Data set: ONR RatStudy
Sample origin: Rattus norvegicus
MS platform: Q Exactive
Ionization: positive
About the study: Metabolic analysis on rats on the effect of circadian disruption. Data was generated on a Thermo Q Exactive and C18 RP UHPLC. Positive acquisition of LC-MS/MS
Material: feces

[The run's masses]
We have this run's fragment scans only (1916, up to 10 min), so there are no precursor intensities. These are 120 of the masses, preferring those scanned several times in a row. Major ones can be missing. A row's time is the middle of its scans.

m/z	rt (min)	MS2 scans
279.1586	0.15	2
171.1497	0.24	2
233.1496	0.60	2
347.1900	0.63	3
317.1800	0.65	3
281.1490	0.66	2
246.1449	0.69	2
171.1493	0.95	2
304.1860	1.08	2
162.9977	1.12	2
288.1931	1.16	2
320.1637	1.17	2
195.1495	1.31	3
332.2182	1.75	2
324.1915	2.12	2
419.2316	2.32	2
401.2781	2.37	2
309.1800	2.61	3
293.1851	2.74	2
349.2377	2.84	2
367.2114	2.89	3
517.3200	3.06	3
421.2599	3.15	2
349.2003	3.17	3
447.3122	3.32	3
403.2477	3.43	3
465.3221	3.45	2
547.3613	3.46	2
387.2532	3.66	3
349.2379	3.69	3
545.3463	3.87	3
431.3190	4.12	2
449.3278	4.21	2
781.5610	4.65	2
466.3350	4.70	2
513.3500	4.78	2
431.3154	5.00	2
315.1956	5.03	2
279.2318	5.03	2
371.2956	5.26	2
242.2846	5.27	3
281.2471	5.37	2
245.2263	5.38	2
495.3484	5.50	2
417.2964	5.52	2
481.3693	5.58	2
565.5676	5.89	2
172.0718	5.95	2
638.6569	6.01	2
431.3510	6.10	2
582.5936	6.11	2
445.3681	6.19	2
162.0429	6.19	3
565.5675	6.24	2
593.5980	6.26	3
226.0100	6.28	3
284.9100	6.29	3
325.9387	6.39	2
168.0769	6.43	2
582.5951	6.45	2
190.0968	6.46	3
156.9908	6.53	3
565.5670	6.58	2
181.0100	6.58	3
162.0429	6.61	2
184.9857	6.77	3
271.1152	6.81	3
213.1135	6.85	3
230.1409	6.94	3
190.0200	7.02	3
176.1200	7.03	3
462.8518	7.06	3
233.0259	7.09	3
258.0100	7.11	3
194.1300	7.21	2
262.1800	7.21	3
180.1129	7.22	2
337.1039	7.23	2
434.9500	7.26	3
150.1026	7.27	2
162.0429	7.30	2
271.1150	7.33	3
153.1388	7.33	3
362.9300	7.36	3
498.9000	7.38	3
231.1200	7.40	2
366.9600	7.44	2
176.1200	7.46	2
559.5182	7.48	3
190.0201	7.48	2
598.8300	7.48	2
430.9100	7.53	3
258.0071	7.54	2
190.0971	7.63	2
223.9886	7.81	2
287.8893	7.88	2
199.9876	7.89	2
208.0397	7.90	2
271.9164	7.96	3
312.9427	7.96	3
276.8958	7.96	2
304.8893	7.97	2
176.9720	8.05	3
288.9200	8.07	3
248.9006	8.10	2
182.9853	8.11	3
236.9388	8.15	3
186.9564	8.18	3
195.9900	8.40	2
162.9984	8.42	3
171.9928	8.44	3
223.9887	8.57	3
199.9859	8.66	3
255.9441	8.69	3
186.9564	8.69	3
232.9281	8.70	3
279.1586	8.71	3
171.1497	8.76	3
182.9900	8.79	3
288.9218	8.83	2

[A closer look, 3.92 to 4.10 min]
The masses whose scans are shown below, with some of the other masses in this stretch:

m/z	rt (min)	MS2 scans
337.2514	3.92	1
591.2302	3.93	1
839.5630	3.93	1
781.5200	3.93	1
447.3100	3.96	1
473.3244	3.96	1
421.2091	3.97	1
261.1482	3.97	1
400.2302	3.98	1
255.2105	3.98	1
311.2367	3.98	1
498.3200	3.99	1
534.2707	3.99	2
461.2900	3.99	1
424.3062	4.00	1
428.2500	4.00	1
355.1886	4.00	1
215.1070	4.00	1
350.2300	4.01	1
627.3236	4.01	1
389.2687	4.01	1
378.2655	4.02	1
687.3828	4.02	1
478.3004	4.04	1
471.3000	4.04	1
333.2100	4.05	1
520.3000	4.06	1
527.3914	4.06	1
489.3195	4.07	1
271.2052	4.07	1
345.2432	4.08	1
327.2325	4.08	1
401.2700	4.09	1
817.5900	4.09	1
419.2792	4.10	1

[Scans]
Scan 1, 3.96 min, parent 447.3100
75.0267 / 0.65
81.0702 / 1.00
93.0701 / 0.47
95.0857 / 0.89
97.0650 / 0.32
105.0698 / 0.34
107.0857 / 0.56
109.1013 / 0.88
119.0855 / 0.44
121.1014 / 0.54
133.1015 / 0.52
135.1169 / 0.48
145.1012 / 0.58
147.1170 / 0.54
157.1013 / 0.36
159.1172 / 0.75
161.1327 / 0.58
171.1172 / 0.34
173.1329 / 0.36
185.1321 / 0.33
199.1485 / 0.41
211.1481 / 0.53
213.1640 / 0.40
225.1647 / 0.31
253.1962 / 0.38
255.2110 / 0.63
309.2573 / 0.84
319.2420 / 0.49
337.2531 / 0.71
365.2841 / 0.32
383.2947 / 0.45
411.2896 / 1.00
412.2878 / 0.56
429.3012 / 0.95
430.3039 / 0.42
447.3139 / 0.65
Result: The ion is C27H43O5+. Class: Steroids and steroid derivatives.

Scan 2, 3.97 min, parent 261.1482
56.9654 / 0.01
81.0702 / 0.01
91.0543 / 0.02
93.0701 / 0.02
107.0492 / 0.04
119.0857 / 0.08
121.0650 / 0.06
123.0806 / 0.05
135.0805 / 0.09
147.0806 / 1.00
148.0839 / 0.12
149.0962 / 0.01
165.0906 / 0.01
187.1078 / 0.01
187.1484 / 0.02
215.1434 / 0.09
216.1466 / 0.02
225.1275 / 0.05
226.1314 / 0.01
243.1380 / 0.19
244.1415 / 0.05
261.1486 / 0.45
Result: Peaks explained: 243.1380 C16H19O2+, 215.1434 C15H19O+, 147.0806 C10H11O+. The ion is C16H21O3+.

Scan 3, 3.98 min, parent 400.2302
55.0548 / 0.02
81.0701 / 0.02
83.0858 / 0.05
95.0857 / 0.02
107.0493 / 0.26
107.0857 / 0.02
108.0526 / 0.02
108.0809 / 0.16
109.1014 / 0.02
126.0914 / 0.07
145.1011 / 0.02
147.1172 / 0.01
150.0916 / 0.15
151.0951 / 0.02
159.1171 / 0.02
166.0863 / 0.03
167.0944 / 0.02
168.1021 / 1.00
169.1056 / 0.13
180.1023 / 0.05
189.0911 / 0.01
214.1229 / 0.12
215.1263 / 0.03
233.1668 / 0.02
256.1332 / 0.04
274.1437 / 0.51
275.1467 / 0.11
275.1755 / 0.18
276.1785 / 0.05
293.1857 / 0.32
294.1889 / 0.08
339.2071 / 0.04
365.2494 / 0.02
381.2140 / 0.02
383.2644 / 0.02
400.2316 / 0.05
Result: Ion formula probably C18H35NNaO7+. Another ion of the same compound would help confirm this.

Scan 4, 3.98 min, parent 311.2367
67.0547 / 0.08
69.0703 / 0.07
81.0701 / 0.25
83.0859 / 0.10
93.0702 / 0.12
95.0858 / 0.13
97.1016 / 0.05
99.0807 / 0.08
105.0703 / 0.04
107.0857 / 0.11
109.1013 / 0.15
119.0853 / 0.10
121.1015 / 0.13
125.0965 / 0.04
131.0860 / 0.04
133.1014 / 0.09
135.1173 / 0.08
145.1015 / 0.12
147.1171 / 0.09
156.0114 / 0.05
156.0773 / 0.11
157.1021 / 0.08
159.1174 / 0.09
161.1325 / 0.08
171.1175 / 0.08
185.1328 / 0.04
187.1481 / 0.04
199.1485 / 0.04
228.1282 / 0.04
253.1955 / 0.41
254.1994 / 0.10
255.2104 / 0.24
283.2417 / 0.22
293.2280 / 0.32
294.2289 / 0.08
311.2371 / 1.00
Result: Assigned product ions: 293.2280 C22H29+, 253.1955 C19H25+. Ion formula probably C22H31O+.
Candidates, with the chance of each: CC(C=O)C1CCC2C3=CC=C4CC(O)CCC4(C)C3CCC21C as [M+H-H2O]+ 0.29; CC(C=O)C1CCC2C3C(O)C=C4CC(O)CCC4(C)C3CCC12C as [M+H-2H2O]+ 0.06; CC(C(=O)O)C1CCC2C3CCC4=CCC=CC4(C)C3CCC12C as [M+H-H2O]+ 0.06; other 0.59

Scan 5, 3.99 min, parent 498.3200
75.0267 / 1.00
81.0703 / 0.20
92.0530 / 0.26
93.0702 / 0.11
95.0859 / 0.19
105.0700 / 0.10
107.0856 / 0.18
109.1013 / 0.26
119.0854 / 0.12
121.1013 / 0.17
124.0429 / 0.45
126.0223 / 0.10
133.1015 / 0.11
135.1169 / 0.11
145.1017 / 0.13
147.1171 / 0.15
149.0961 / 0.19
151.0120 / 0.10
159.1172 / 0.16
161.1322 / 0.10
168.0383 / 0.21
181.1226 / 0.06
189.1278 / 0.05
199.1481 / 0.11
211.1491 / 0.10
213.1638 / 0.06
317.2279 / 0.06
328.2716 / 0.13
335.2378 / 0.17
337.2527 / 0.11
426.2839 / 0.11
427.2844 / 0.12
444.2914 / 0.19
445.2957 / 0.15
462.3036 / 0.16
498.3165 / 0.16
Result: By mass alone: 121.1013 C9H13+, 109.1013 C8H13+, 107.0856 C8H11+, 95.0859 C7H11+, 81.0703 C6H9+. No confident formula. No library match.

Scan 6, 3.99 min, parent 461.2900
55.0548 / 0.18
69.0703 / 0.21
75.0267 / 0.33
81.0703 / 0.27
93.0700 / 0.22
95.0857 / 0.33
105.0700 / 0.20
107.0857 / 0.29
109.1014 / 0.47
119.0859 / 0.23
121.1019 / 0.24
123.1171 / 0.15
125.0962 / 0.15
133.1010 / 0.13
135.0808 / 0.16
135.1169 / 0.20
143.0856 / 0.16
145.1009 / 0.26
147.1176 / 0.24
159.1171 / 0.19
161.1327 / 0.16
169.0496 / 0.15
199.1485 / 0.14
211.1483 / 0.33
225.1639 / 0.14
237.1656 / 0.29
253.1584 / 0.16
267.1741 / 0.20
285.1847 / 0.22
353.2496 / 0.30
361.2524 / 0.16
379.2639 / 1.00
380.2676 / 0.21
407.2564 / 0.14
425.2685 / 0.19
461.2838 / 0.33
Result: The ion is C27H41O6+.

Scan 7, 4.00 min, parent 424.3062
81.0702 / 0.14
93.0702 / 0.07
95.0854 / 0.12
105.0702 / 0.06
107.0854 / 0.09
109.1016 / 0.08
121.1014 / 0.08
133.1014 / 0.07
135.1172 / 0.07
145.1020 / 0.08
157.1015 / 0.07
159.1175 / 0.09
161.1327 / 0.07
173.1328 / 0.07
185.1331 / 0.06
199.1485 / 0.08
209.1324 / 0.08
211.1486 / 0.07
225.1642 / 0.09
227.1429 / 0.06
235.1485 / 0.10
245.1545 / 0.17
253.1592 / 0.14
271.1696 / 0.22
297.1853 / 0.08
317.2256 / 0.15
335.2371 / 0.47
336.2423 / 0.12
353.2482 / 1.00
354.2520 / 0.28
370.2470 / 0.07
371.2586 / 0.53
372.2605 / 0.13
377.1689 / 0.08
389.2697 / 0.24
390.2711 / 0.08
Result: Mass differences fit H2O + NH3 to 389.2697. Fragment formulas: 389.2697 C24H37O4+, 371.2586 C24H35O3+, 353.2482 C24H33O2+, 335.2371 C24H31O+, 95.0854 C7H11+, 81.0702 C6H9+. [M+NH4]+ of C24H38O5; best candidate, uncertain: 7-Ketodeoxycholic acid, CC(CCC(=O)O)C1CCC2C3C(=O)CC4CC(O)CCC4(C)C3CC(O)C12C. Class: Steroids and steroid derivatives.
Candidates for C24H38O5 [M+NH4]+, with the chance of each: 7-Ketodeoxycholic acid, CC(CCC(=O)O)C1CCC2C3C(=O)CC4CC(O)CCC4(C)C3CC(O)C12C 0.65; other 0.35

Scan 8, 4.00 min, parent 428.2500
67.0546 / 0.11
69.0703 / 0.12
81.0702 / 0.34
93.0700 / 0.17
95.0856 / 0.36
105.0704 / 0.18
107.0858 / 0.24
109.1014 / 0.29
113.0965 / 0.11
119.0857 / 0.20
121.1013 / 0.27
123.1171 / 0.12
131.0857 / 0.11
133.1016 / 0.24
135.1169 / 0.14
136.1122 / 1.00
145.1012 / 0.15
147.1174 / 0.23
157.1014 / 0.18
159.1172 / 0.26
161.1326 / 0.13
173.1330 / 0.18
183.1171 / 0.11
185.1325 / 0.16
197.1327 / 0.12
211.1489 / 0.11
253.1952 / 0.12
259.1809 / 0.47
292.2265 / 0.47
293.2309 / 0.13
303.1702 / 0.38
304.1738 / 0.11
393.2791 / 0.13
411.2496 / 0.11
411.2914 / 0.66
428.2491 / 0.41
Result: By mass alone: 136.1122 C9H14N+, 121.1013 C9H13+, 109.1014 C8H13+, 95.0856 C7H11+, 81.0702 C6H9+. No confident formula. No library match.

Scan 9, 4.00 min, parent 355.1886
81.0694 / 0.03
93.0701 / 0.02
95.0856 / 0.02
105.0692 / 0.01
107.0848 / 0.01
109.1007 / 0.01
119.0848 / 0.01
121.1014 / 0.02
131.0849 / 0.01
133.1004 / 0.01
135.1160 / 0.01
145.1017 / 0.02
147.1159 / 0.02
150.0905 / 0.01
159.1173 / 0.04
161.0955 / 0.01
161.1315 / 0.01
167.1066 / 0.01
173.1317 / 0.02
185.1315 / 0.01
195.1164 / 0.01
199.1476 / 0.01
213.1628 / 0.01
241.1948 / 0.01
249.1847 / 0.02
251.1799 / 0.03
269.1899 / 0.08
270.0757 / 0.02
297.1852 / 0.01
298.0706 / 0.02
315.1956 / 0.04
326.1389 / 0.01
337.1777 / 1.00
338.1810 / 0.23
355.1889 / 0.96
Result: The ion is C20H28NaO4+. Class: Prenol lipids.

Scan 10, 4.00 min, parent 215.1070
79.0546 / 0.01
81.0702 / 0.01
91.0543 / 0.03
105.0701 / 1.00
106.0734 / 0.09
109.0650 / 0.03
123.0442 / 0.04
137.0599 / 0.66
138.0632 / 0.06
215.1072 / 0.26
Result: The ion is C14H15O2+. Class: Stilbenes.

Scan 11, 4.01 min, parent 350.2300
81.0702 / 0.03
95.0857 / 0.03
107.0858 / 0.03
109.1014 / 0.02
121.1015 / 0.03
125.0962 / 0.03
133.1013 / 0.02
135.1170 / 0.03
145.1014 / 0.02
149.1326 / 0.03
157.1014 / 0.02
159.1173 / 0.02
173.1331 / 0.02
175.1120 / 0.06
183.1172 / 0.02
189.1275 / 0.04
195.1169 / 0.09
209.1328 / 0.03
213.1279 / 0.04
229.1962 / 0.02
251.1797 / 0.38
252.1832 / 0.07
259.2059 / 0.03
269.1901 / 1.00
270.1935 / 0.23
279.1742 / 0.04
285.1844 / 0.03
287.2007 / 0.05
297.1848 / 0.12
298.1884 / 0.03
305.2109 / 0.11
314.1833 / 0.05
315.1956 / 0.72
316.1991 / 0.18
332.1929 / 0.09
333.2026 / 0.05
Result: C20H32NO4+; most likely C20H28O4 as [M+NH4]+. No structure assigned.

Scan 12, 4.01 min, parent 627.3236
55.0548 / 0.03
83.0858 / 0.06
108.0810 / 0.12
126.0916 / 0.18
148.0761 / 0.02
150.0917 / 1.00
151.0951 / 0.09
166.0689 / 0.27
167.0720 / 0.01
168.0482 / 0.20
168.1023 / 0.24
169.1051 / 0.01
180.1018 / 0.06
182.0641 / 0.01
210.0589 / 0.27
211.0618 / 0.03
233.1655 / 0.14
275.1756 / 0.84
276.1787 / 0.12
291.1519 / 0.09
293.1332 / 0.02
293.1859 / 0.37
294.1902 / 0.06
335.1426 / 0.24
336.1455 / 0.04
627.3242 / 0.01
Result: Peaks explained: 275.1756 C16H23N2O2+, 150.0917 C9H12NO+. Ion formula probably C33H47N4O6S+.

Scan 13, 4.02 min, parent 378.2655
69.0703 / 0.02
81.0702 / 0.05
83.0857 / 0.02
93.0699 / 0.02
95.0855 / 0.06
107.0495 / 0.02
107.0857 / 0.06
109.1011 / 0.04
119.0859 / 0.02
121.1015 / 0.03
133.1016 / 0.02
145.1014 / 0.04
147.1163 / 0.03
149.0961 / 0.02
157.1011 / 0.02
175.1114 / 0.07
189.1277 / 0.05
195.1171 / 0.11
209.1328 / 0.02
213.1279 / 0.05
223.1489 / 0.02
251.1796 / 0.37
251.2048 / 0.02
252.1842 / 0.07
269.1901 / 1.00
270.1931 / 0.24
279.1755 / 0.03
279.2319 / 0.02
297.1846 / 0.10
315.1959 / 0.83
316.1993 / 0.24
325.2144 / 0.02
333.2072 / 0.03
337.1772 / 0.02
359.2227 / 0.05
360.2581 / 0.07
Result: C22H36NO4+; most likely C22H32O4 as [M+NH4]+. No structure assigned. Class: Prenol lipids.

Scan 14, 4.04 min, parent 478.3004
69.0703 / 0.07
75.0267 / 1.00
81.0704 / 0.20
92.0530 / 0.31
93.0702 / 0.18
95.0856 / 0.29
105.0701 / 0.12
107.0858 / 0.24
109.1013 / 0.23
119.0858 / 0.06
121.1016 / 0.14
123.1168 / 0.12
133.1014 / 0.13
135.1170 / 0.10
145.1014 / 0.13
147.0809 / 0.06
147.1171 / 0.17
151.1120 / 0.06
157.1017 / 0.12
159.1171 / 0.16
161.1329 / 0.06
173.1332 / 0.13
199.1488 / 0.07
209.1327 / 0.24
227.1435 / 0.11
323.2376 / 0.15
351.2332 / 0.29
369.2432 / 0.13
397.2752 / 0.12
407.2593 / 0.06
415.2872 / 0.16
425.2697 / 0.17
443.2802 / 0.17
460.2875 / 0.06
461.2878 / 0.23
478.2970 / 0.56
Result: C27H44NO4S+; most likely C27H43NO4S as [M+H]+. No structure assigned. Class: Steroids and steroid derivatives. A better scan would help confirm this.
Candidates for C27H43NO4S [M+H]+, with the chance of each: CSCCNC(=O)CCC(C)C1CCC2C3C(=O)CC4CC(O)CCC4(C)C3CC(=O)C12C (in silico) 0.12; other 0.88

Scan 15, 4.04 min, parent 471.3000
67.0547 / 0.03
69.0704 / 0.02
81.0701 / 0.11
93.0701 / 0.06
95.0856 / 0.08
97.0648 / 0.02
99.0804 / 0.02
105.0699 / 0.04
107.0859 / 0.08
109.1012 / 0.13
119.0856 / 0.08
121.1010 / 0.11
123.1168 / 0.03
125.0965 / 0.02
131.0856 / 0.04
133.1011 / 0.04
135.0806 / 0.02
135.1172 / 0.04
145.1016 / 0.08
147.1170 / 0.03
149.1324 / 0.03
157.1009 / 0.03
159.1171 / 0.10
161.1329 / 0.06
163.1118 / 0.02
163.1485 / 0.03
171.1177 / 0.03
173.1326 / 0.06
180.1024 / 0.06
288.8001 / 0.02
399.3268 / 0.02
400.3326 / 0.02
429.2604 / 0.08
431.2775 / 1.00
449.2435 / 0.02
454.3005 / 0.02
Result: By mass alone: 159.1171 C12H15+, 121.1010 C9H13+, 109.1012 C8H13+, 107.0859 C8H11+, 81.0701 C6H9+. No confident formula. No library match.

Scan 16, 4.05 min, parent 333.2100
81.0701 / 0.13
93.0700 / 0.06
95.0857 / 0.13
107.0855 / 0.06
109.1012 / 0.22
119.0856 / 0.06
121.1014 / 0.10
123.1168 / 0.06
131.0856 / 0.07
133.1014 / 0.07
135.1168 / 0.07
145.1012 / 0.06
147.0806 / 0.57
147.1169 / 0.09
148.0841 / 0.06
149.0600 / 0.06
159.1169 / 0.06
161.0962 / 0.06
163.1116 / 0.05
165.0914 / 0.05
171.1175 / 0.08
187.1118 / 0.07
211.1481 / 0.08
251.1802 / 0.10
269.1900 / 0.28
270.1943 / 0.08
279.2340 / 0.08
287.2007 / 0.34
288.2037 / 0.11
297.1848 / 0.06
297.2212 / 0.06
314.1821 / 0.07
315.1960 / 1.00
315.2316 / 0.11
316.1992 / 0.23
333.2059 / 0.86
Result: By mass alone: 147.1169 C11H15+, 121.1014 C9H13+, 109.1012 C8H13+, 95.0857 C7H11+, 81.0701 C6H9+. No confident formula. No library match.

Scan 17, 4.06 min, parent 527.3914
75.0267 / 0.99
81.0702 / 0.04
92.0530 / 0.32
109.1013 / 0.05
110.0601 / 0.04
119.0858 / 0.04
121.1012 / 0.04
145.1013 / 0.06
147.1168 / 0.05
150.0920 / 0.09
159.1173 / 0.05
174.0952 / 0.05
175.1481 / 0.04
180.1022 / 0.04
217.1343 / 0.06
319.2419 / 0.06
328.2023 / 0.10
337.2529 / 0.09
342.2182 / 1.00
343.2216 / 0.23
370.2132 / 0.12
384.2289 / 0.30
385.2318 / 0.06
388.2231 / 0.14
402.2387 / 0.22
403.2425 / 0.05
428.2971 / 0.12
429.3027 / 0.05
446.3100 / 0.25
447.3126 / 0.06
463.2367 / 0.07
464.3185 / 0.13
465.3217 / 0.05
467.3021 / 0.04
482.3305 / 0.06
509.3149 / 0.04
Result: By mass alone: 159.1173 C12H15+, 150.0920 C9H12NO+, 145.1013 C11H13+. No confident formula. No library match.

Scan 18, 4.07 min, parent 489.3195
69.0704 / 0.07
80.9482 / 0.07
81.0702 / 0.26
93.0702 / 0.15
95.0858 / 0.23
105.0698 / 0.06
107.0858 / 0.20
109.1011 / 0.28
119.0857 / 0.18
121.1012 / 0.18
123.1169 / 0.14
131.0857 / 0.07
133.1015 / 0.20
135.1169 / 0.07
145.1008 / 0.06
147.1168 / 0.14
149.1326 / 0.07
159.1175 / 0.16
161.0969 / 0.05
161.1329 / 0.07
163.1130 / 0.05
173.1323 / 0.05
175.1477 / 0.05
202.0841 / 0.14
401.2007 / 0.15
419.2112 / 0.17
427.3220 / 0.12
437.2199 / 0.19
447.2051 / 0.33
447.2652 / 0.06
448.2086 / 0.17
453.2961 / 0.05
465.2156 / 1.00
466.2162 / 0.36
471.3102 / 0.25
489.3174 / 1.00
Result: Mass differences fit H2O to 471.3102. C27H46NaO6+; most likely C27H46O6 as [M+Na]+. No structure assigned. A better scan would help confirm this.

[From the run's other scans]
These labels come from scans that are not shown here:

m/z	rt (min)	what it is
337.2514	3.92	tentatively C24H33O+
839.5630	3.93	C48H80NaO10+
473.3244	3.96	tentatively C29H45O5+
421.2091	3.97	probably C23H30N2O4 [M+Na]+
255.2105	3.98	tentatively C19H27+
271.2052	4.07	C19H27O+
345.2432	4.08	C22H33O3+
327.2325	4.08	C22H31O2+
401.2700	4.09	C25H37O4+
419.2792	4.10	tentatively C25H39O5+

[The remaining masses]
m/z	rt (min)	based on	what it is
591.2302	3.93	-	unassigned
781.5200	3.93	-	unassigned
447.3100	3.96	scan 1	C27H43O5+
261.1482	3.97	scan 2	C16H21O3+
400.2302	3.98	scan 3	tentatively C18H35NNaO7+
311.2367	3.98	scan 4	tentatively C22H31O+
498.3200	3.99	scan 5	unassigned
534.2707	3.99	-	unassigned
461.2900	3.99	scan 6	C27H41O6+
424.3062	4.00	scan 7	tentatively 7-Ketodeoxycholic acid, C24H38O5 [M+NH4]+
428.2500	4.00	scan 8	unassigned
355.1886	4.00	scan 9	C20H28NaO4+
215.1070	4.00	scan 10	C14H15O2+
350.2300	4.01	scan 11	probably C20H28O4 [M+NH4]+
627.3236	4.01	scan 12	tentatively C33H47N4O6S+
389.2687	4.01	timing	probably [M+H-H2O]+ of the molecule that gives 424.3062 (tentatively 7-Ketodeoxycholic acid)
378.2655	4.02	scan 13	probably C22H32O4 [M+NH4]+
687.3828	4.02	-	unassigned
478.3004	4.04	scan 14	probably C27H43NO4S [M+H]+
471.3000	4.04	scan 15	unassigned
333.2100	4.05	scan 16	unassigned
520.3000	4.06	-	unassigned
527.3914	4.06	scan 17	unassigned
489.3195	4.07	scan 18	probably C27H46O6 [M+Na]+
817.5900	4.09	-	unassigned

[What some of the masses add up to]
- At 4.00 min, 2 masses probably come from one molecule, tentatively 7-Ketodeoxycholic acid (C24H38O5): 424.3062 [M+NH4]+ and 389.2687 [M+H-H2O]+.